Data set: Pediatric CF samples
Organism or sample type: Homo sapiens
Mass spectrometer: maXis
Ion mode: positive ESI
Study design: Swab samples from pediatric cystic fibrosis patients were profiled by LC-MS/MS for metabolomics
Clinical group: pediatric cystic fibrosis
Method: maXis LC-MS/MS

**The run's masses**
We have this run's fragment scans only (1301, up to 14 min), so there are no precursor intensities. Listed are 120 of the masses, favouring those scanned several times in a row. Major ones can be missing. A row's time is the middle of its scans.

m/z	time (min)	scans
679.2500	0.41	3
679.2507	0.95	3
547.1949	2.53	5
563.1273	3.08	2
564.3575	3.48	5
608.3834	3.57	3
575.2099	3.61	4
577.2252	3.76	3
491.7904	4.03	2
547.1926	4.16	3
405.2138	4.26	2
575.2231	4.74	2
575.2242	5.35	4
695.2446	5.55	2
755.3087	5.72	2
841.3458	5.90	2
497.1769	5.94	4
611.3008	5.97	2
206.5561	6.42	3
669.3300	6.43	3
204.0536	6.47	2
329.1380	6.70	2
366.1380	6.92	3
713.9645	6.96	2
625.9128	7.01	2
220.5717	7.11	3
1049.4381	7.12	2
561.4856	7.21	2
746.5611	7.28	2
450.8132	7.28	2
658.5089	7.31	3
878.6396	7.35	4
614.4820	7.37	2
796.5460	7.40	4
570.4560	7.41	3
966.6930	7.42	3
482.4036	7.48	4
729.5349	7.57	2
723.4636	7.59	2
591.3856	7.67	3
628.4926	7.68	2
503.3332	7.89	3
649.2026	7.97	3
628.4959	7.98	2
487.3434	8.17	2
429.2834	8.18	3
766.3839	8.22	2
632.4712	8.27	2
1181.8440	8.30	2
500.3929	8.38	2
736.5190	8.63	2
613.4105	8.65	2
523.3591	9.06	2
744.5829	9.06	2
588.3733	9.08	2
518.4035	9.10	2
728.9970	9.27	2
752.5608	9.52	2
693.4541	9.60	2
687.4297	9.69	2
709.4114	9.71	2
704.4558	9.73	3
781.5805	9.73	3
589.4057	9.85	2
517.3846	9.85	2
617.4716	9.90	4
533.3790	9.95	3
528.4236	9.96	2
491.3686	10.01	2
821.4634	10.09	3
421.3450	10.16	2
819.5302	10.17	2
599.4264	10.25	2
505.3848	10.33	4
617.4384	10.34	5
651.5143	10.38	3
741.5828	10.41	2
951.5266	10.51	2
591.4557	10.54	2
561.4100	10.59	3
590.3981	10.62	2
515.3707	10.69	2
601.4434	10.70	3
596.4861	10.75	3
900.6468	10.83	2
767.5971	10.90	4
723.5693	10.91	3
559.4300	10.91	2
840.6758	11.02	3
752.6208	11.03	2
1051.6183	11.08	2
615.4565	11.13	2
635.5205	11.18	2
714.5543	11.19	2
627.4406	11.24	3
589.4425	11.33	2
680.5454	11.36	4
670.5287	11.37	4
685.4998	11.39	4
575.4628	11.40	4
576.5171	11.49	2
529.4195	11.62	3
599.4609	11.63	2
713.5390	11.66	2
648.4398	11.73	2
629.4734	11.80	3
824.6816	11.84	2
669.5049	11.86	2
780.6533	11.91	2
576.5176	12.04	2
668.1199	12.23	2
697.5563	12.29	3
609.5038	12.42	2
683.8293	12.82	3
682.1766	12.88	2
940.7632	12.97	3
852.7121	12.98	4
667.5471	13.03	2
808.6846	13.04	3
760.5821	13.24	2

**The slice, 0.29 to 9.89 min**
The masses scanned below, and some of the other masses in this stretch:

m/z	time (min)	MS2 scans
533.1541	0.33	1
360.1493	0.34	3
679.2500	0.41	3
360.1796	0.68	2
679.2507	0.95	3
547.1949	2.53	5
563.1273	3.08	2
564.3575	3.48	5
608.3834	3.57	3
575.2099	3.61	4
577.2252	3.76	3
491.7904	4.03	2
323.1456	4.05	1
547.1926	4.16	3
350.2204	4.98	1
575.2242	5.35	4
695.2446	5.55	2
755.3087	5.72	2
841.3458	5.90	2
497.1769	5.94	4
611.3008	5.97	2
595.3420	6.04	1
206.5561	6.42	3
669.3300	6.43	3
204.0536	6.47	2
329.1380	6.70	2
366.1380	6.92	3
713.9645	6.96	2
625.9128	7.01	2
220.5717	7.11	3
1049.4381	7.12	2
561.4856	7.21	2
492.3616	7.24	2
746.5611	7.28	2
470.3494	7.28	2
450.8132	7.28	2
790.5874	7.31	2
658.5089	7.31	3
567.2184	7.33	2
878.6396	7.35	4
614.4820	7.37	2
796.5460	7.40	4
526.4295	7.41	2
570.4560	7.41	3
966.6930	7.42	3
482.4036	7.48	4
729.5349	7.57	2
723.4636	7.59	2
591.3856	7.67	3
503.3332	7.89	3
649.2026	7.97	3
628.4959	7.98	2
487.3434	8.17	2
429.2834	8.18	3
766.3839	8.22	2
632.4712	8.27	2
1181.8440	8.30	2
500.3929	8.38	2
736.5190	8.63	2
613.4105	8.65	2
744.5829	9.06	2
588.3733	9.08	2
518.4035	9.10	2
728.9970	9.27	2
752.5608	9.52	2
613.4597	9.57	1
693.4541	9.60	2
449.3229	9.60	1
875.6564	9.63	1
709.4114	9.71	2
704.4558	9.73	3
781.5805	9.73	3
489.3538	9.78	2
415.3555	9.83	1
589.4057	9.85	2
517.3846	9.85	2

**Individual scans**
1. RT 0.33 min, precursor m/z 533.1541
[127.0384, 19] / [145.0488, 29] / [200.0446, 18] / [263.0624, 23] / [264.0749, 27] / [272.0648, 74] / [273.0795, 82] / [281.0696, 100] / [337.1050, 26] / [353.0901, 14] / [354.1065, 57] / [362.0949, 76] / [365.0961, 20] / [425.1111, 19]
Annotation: Neutral losses: C6H12O6 to 353.0901. Formula candidates: C20H29N4O11S+ 0.09. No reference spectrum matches.

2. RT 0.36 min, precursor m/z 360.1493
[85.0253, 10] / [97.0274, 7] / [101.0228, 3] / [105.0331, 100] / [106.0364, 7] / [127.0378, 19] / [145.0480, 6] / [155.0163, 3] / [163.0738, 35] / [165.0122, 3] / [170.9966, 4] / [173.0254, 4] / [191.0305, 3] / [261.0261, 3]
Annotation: Likely formula C12H22O11 ([M+NH4]+, ion C12H26NO11+). This scan alone may not settle the call.
Fragment ions:
  97.0274 = C5H5O2+
  105.0331 = C7H5O+
  127.0378 = C6H7O3+

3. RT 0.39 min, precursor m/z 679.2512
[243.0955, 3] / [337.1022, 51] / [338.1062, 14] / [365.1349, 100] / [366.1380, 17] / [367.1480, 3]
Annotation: Formula candidates: C26H44N2NaO17+ 0.09. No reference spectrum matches.

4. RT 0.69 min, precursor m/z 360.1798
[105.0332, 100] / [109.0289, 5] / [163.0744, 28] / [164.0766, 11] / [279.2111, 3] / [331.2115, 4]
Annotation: Likely Di(propylene glycol) dibenzoate, CC(COCC(C)OC(=O)c1ccccc1)OC(=O)c1ccccc1 or a close isomer (C20H22O5, [M+NH4]+).
Fragment ions:
  105.0332 = C7H5O+
  109.0289 = C6H5O2+
  163.0744 = C10H11O2+ (loss of C10H15NO3)
Ranked candidates for C20H22O5 [M+NH4]+:
  Di(propylene glycol) dibenzoate, CC(COCC(C)OC(=O)c1ccccc1)OC(=O)c1ccccc1: 30%
  2-(2-benzoyloxypropoxy)propyl benzoate, CC(COC(=O)c1ccccc1)OCC(C)OC(=O)c1ccccc1: 14%
  2-(1-benzoyloxypropan-2-yloxy)propyl benzoate, CC(COC(=O)c1ccccc1)OC(C)COC(=O)c1ccccc1: 6%
  3-(3-benzoyloxypropoxy)propyl benzoate, O=C(OCCCOCCCOC(=O)c1ccccc1)c1ccccc1: 4%
  other: 46%

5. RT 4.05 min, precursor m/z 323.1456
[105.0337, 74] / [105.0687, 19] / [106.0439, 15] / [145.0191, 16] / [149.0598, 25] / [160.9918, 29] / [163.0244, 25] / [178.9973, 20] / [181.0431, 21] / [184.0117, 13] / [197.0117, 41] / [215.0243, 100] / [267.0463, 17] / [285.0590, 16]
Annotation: Formula: undetermined. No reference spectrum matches.

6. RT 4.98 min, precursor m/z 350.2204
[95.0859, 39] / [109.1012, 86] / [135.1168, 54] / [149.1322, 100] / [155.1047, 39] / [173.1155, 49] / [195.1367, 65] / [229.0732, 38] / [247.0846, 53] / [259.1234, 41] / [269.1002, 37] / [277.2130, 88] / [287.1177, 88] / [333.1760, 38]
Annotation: Low-mass fragments fit 149.1322 C11H17+, 135.1168 C10H15+, 109.1012 C8H13+, 95.0859 C7H11+. Formula: undetermined. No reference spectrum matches.

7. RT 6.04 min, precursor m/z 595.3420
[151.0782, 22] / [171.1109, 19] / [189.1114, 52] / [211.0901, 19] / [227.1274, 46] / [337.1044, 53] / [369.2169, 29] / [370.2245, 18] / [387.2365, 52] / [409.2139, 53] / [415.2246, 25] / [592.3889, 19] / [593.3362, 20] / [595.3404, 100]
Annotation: Formula: undetermined. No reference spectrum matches.

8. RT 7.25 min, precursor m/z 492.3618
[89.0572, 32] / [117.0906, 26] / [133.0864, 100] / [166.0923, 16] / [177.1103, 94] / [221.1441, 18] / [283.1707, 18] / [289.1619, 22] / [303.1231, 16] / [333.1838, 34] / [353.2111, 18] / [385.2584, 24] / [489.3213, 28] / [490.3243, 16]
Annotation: Formula: undetermined. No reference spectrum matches.

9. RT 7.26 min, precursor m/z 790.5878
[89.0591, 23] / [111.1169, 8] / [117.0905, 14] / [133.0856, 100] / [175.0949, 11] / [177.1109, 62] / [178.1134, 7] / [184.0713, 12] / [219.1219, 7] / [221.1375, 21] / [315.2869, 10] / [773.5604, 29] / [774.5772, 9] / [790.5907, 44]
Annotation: Tentative composition C39H84NO14+.
Fragment ions:
  89.0591 = C4H9O2+
  111.1169 = C8H15+
  117.0905 = C6H13O2+
  133.0856 = C6H13O3+
  177.1109 = C8H17O4+
  219.1219 = C10H19O5+
  221.1375 = C10H21O5+
  315.2869 = C19H39O3+
  773.5604 = C39H81O14+ (loss of NH3)
  790.5907 = C39H84NO14+ precursor
Ranked candidates for C39H80O14 [M+NH4]+:
  CCCCCCCCCCCCCOCCOCCOCCOCCOCCOCCOCCOCCOCCOCCOCCOCCOCCO: 22%
  CC(C)CCCCCCCCCCOCCOCCOCCOCCOCCOCCOCCOCCOCCOCCOCCOCCOCCO: 4%
  other: 74%

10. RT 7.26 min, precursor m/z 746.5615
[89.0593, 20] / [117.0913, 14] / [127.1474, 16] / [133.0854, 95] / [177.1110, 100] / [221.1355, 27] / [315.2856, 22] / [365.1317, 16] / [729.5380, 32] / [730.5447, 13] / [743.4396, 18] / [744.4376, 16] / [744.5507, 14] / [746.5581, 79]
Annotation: Tentative composition C37H80NO13+.
Fragment ions:
  89.0593 = C4H9O2+
  117.0913 = C6H13O2+
  127.1474 = C9H19+
  133.0854 = C6H13O3+
  177.1110 = C8H17O4+
Ranked candidates for C37H76O13 [M+NH4]+:
  CCCCCCCCCCCCCOCCOCCOCCOCCOCCOCCOCCOCCOCCOCCOCCOCCO: 28%
  CC(C)CCCCCCCCCCOCCOCCOCCOCCOCCOCCOCCOCCOCCOCCOCCOCCO: 4%
  CCCCCCC(CCCCC)COCCOCCOCCOCCOCCOCCOCCOCCOCCOCCOCCOCCO: 3%
  other: 65%

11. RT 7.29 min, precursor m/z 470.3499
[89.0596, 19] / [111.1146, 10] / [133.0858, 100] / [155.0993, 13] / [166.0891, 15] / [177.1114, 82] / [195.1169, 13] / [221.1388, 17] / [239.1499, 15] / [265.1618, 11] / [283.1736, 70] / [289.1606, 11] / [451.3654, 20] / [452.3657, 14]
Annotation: Low-mass fragments fit 133.0858 C6H13O3+, 89.0596 C4H9O2+. Possible markers: 133.0858 (polyethylene glycol unit), 89.0596 (polyethylene glycol unit). Formula: undetermined. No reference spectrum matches.

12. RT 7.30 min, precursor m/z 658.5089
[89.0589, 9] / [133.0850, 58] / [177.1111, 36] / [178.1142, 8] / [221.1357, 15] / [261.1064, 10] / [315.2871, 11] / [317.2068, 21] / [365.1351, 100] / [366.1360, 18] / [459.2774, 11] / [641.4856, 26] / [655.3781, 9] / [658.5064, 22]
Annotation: Likely formula C33H68O11 ([M+NH4]+, ion C33H72NO11+).

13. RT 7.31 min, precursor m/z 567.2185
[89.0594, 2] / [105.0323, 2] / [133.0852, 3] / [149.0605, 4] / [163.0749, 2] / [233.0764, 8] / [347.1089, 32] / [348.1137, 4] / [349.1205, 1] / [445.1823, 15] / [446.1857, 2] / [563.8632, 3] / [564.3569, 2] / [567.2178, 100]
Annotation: Likely formula C29H36O10 ([M+Na]+, ion C29H36NaO10+).
Fragment ions:
  89.0594 = C4H9O2+
  105.0323 = C7H5O+
  133.0852 = C6H13O3+
  163.0749 = C10H11O2+
  347.1089 = C16H20NaO7+
  567.2178 = C29H36NaO10+ precursor

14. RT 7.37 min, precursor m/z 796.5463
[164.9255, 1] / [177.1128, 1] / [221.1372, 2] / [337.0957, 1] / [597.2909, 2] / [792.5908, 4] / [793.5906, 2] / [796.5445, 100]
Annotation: Tentative composition C44H79NO9P+. This scan alone may not settle the call.

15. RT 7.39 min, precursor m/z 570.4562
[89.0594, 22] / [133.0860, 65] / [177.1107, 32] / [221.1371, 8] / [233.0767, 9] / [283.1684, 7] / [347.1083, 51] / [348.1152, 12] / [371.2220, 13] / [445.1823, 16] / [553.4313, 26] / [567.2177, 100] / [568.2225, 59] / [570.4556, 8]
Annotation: Tentative composition C29H64NO9+. This scan alone may not settle the call. Some main peaks are unassigned, so the spectrum may be mixed.

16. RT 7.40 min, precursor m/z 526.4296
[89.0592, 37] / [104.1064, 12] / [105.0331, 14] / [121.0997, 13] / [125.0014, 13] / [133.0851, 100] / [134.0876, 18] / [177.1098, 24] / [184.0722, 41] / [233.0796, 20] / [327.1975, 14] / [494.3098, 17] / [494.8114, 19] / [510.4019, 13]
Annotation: Low-mass fragments fit 104.1064 C5H14NO+, 89.0592 C4H9O2+. Possible markers: 89.0592 (polyethylene glycol unit). Formula: undetermined. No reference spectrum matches.

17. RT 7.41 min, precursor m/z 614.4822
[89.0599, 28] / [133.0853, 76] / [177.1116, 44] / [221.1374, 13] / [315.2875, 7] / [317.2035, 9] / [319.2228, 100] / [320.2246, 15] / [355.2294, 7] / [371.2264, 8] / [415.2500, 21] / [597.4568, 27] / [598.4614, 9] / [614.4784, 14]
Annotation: Likely formula C31H64O10 ([M+NH4]+, ion C31H68NO10+). Likely class: Organooxygen compounds.
Fragment ions:
  89.0599 = C4H9O2+
  133.0853 = C6H13O3+
  177.1116 = C8H17O4+
  221.1374 = C10H21O5+
  315.2875 = C19H39O3+
  371.2264 = C16H35O9+
  597.4568 = C31H65O10+ (loss of NH3)
  614.4784 = C31H68NO10+ precursor
Ranked candidates for C31H64O10 [M+NH4]+:
  CCCCCCCCCCCCCOCCOCCOCCOCCOCCOCCOCCOCCOCCO: 16%
  CC(C)CCCCCCCCCCOCCOCCOCCOCCOCCOCCOCCOCCOCCO: 5%
  other: 79%

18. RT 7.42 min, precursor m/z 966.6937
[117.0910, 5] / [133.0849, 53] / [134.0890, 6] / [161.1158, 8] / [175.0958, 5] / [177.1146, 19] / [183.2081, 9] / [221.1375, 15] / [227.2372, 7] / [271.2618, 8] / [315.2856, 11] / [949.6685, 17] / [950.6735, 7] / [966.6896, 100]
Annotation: Neutral losses: NH3 to 949.6685. Low-mass fragments fit 117.0910 C6H13O2+. Formula: undetermined. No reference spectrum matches.

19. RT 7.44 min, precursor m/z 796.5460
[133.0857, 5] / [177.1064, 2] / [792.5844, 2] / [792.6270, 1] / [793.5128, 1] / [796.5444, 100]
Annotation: Tentative composition C44H79NO9P+. This scan alone may not settle the call.

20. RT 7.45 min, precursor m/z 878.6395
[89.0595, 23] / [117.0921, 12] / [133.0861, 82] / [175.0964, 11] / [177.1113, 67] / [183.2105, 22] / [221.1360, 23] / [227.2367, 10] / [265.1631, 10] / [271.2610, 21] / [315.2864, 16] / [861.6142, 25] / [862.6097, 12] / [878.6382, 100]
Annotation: Likely formula C43H88O16 ([M+NH4]+, ion C43H92NO16+).
Fragment ions:
  89.0595 = C4H9O2+
  133.0861 = C6H13O3+
  175.0964 = C8H15O4+
  177.1113 = C8H17O4+
  183.2105 = C13H27+
  227.2367 = C15H31O+
  265.1631 = C12H25O6+
  271.2610 = C17H35O2+
  861.6142 = C43H89O16+ (loss of NH3)
  862.6097 = C42H88NO16+ (loss of CH4)
  878.6382 = C43H92NO16+ precursor
Ranked candidates for C43H88O16 [M+NH4]+:
  CCCCCCCCCCCCCOCCOCCOCCOCCOCCOCCOCCOCCOCCOCCOCCOCCOCCOCCOCCO: 42%
  CC(C)CCCCCCCCCCOCCOCCOCCOCCOCCOCCOCCOCCOCCOCCOCCOCCOCCOCCOCCO: 7%
  other: 51%

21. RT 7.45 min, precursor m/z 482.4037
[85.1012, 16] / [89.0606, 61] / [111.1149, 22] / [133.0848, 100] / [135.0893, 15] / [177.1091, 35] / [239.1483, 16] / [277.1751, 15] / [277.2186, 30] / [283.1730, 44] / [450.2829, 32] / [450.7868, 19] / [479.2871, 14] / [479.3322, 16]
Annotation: Composition C25H56NO7+; not identified further. This scan alone may not settle the call.

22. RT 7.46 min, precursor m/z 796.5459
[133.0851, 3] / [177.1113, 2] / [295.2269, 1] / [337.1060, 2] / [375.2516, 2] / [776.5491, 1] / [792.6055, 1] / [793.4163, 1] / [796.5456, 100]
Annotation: Tentative composition C44H79NO9P+. This scan alone may not settle the call.
Fragment ions:
  295.2269 = C18H31O3+
  337.1060 = C20H17O5+
  375.2516 = C23H35O4+
  796.5456 = C44H79NO9P+ precursor

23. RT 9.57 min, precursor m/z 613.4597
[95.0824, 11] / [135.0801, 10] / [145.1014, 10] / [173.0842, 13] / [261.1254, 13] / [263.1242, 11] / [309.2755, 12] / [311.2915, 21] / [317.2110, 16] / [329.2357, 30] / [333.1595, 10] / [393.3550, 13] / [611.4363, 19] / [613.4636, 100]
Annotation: Low-mass fragments fit 145.1014 C11H13+, 135.0801 C9H11O+. Formula: undetermined. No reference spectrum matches.

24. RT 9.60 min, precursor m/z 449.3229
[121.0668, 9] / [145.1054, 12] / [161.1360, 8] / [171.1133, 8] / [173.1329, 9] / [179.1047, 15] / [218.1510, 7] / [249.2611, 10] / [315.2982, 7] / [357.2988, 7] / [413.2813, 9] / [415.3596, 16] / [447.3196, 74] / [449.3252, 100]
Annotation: Tentative composition C25H46NaO5+. This ion alone may not settle the call.

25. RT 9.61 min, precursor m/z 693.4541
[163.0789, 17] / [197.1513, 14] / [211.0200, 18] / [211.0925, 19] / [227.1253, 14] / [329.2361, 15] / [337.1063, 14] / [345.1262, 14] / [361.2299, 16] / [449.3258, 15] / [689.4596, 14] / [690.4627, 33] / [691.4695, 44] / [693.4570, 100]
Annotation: Composition C37H66NaO10+; not identified further. This scan alone may not settle the call.

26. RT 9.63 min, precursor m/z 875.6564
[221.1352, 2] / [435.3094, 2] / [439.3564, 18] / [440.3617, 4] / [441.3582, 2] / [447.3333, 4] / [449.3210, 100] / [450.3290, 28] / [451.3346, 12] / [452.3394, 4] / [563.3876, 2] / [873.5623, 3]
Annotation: Tentative composition C50H92NaO10+. This ion alone may not settle the call.
Fragment ions:
  439.3564 = C30H47O2+

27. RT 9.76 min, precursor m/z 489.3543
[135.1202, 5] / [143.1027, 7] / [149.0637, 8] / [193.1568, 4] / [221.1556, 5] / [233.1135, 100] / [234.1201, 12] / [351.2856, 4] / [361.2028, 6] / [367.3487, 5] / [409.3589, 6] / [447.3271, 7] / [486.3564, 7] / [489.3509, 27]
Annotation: Likely formula C28H50O5 ([M+Na]+, ion C28H50NaO5+). This scan alone may not settle the call.
Fragment ions:
  233.1135 = C12H18NaO3+
  351.2856 = C20H40NaO3+ (loss of C8H10O2)
  489.3509 = C28H50NaO5+ precursor

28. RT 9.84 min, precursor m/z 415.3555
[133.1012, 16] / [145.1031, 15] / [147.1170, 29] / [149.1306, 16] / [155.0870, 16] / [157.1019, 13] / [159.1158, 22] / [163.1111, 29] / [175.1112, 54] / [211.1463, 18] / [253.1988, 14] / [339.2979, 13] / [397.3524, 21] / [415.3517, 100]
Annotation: Low-mass fragments fit 159.1158 C12H15+, 147.1170 C11H15+, 133.1012 C10H13+. Formula candidates: C28H47O2+ 0.37. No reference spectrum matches.

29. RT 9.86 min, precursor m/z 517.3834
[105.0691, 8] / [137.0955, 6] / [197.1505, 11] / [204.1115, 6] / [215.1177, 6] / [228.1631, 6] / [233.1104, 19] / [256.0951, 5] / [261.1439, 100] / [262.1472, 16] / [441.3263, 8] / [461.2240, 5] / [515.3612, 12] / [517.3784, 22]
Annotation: Composition C30H54NaO5+; not identified further. This scan alone may not settle the call.

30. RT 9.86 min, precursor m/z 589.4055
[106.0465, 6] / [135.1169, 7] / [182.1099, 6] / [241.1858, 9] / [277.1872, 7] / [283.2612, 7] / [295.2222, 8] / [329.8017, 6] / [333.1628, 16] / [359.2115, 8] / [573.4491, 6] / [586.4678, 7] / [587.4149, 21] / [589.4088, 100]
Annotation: Tentative composition C35H57O7+. This scan alone may not settle the call.

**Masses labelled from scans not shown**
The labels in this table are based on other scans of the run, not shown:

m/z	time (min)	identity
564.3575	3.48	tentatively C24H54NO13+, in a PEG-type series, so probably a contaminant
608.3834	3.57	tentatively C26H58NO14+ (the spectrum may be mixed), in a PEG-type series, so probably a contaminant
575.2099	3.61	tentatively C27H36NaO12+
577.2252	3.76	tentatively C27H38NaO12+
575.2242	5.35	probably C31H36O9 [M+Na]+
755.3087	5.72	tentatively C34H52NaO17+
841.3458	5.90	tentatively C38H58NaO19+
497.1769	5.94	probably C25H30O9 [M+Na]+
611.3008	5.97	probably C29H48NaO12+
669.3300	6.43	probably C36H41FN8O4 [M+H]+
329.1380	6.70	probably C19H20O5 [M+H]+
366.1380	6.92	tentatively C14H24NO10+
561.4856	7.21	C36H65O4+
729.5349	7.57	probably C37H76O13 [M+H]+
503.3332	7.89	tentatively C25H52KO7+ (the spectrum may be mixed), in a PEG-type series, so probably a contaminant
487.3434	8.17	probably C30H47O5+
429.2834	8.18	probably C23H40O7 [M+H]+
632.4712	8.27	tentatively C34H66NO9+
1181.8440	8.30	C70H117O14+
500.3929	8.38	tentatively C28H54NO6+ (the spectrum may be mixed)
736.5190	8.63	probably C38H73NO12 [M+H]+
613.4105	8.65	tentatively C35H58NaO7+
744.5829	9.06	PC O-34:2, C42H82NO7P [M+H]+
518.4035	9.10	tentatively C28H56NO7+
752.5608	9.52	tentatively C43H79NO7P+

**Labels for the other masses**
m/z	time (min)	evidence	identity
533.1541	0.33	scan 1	unknown
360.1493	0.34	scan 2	probably C12H22O11 [M+NH4]+
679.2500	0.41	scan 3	unknown
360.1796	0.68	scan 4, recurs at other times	likely Di(propylene glycol) dibenzoate or an isomer, C20H22O5 [M+NH4]+, usually a lab contaminant (perhaps background, or a peak's tail)
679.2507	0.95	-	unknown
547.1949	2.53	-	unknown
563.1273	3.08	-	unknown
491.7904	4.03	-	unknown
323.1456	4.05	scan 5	unknown
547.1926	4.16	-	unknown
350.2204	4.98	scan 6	unknown
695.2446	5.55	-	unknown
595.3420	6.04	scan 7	unknown
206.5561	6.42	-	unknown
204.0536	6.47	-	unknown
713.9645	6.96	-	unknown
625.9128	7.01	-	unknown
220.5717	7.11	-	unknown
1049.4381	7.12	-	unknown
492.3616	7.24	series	probably a PEG-type polymer or detergent, in a series 44.026 Da apart in neutral mass
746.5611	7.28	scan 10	tentatively C37H80NO13+
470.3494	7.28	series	probably a PEG-type polymer or detergent, in a series 44.026 Da apart in neutral mass
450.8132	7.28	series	probably a PEG-type polymer or detergent, in a series 44.026 Da apart in neutral mass
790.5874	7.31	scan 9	tentatively C39H84NO14+
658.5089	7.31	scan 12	probably C33H68O11 [M+NH4]+, in a PEG-type series, so probably a contaminant
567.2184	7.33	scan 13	probably C29H36O10 [M+Na]+
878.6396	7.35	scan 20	probably C43H88O16 [M+NH4]+
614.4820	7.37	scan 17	probably C31H64O10 [M+NH4]+, in a PEG-type series, so probably a contaminant
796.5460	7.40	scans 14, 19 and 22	tentatively C44H79NO9P+
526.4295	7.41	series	probably a PEG-type polymer or detergent, in a series 44.026 Da apart in neutral mass
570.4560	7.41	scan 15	tentatively C29H64NO9+ (the spectrum may be mixed), in a PEG-type series, so probably a contaminant
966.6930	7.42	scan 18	unknown
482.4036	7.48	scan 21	probably C25H56NO7+, in a PEG-type series, so probably a contaminant
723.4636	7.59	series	probably a PEG-type polymer or detergent, in a series 44.026 Da apart in neutral mass
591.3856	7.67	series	probably a PEG-type polymer or detergent, in a series 44.026 Da apart in neutral mass
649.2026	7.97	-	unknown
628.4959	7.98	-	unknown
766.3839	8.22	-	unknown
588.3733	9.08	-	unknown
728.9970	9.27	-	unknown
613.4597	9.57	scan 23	unknown
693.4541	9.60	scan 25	probably C37H66NaO10+
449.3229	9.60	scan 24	tentatively C25H46NaO5+
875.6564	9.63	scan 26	tentatively C50H92NaO10+
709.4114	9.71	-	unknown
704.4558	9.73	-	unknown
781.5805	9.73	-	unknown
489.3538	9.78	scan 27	probably C28H50O5 [M+Na]+
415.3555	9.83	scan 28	unknown
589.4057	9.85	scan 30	tentatively C35H57O7+
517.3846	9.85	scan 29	probably C30H54NaO5+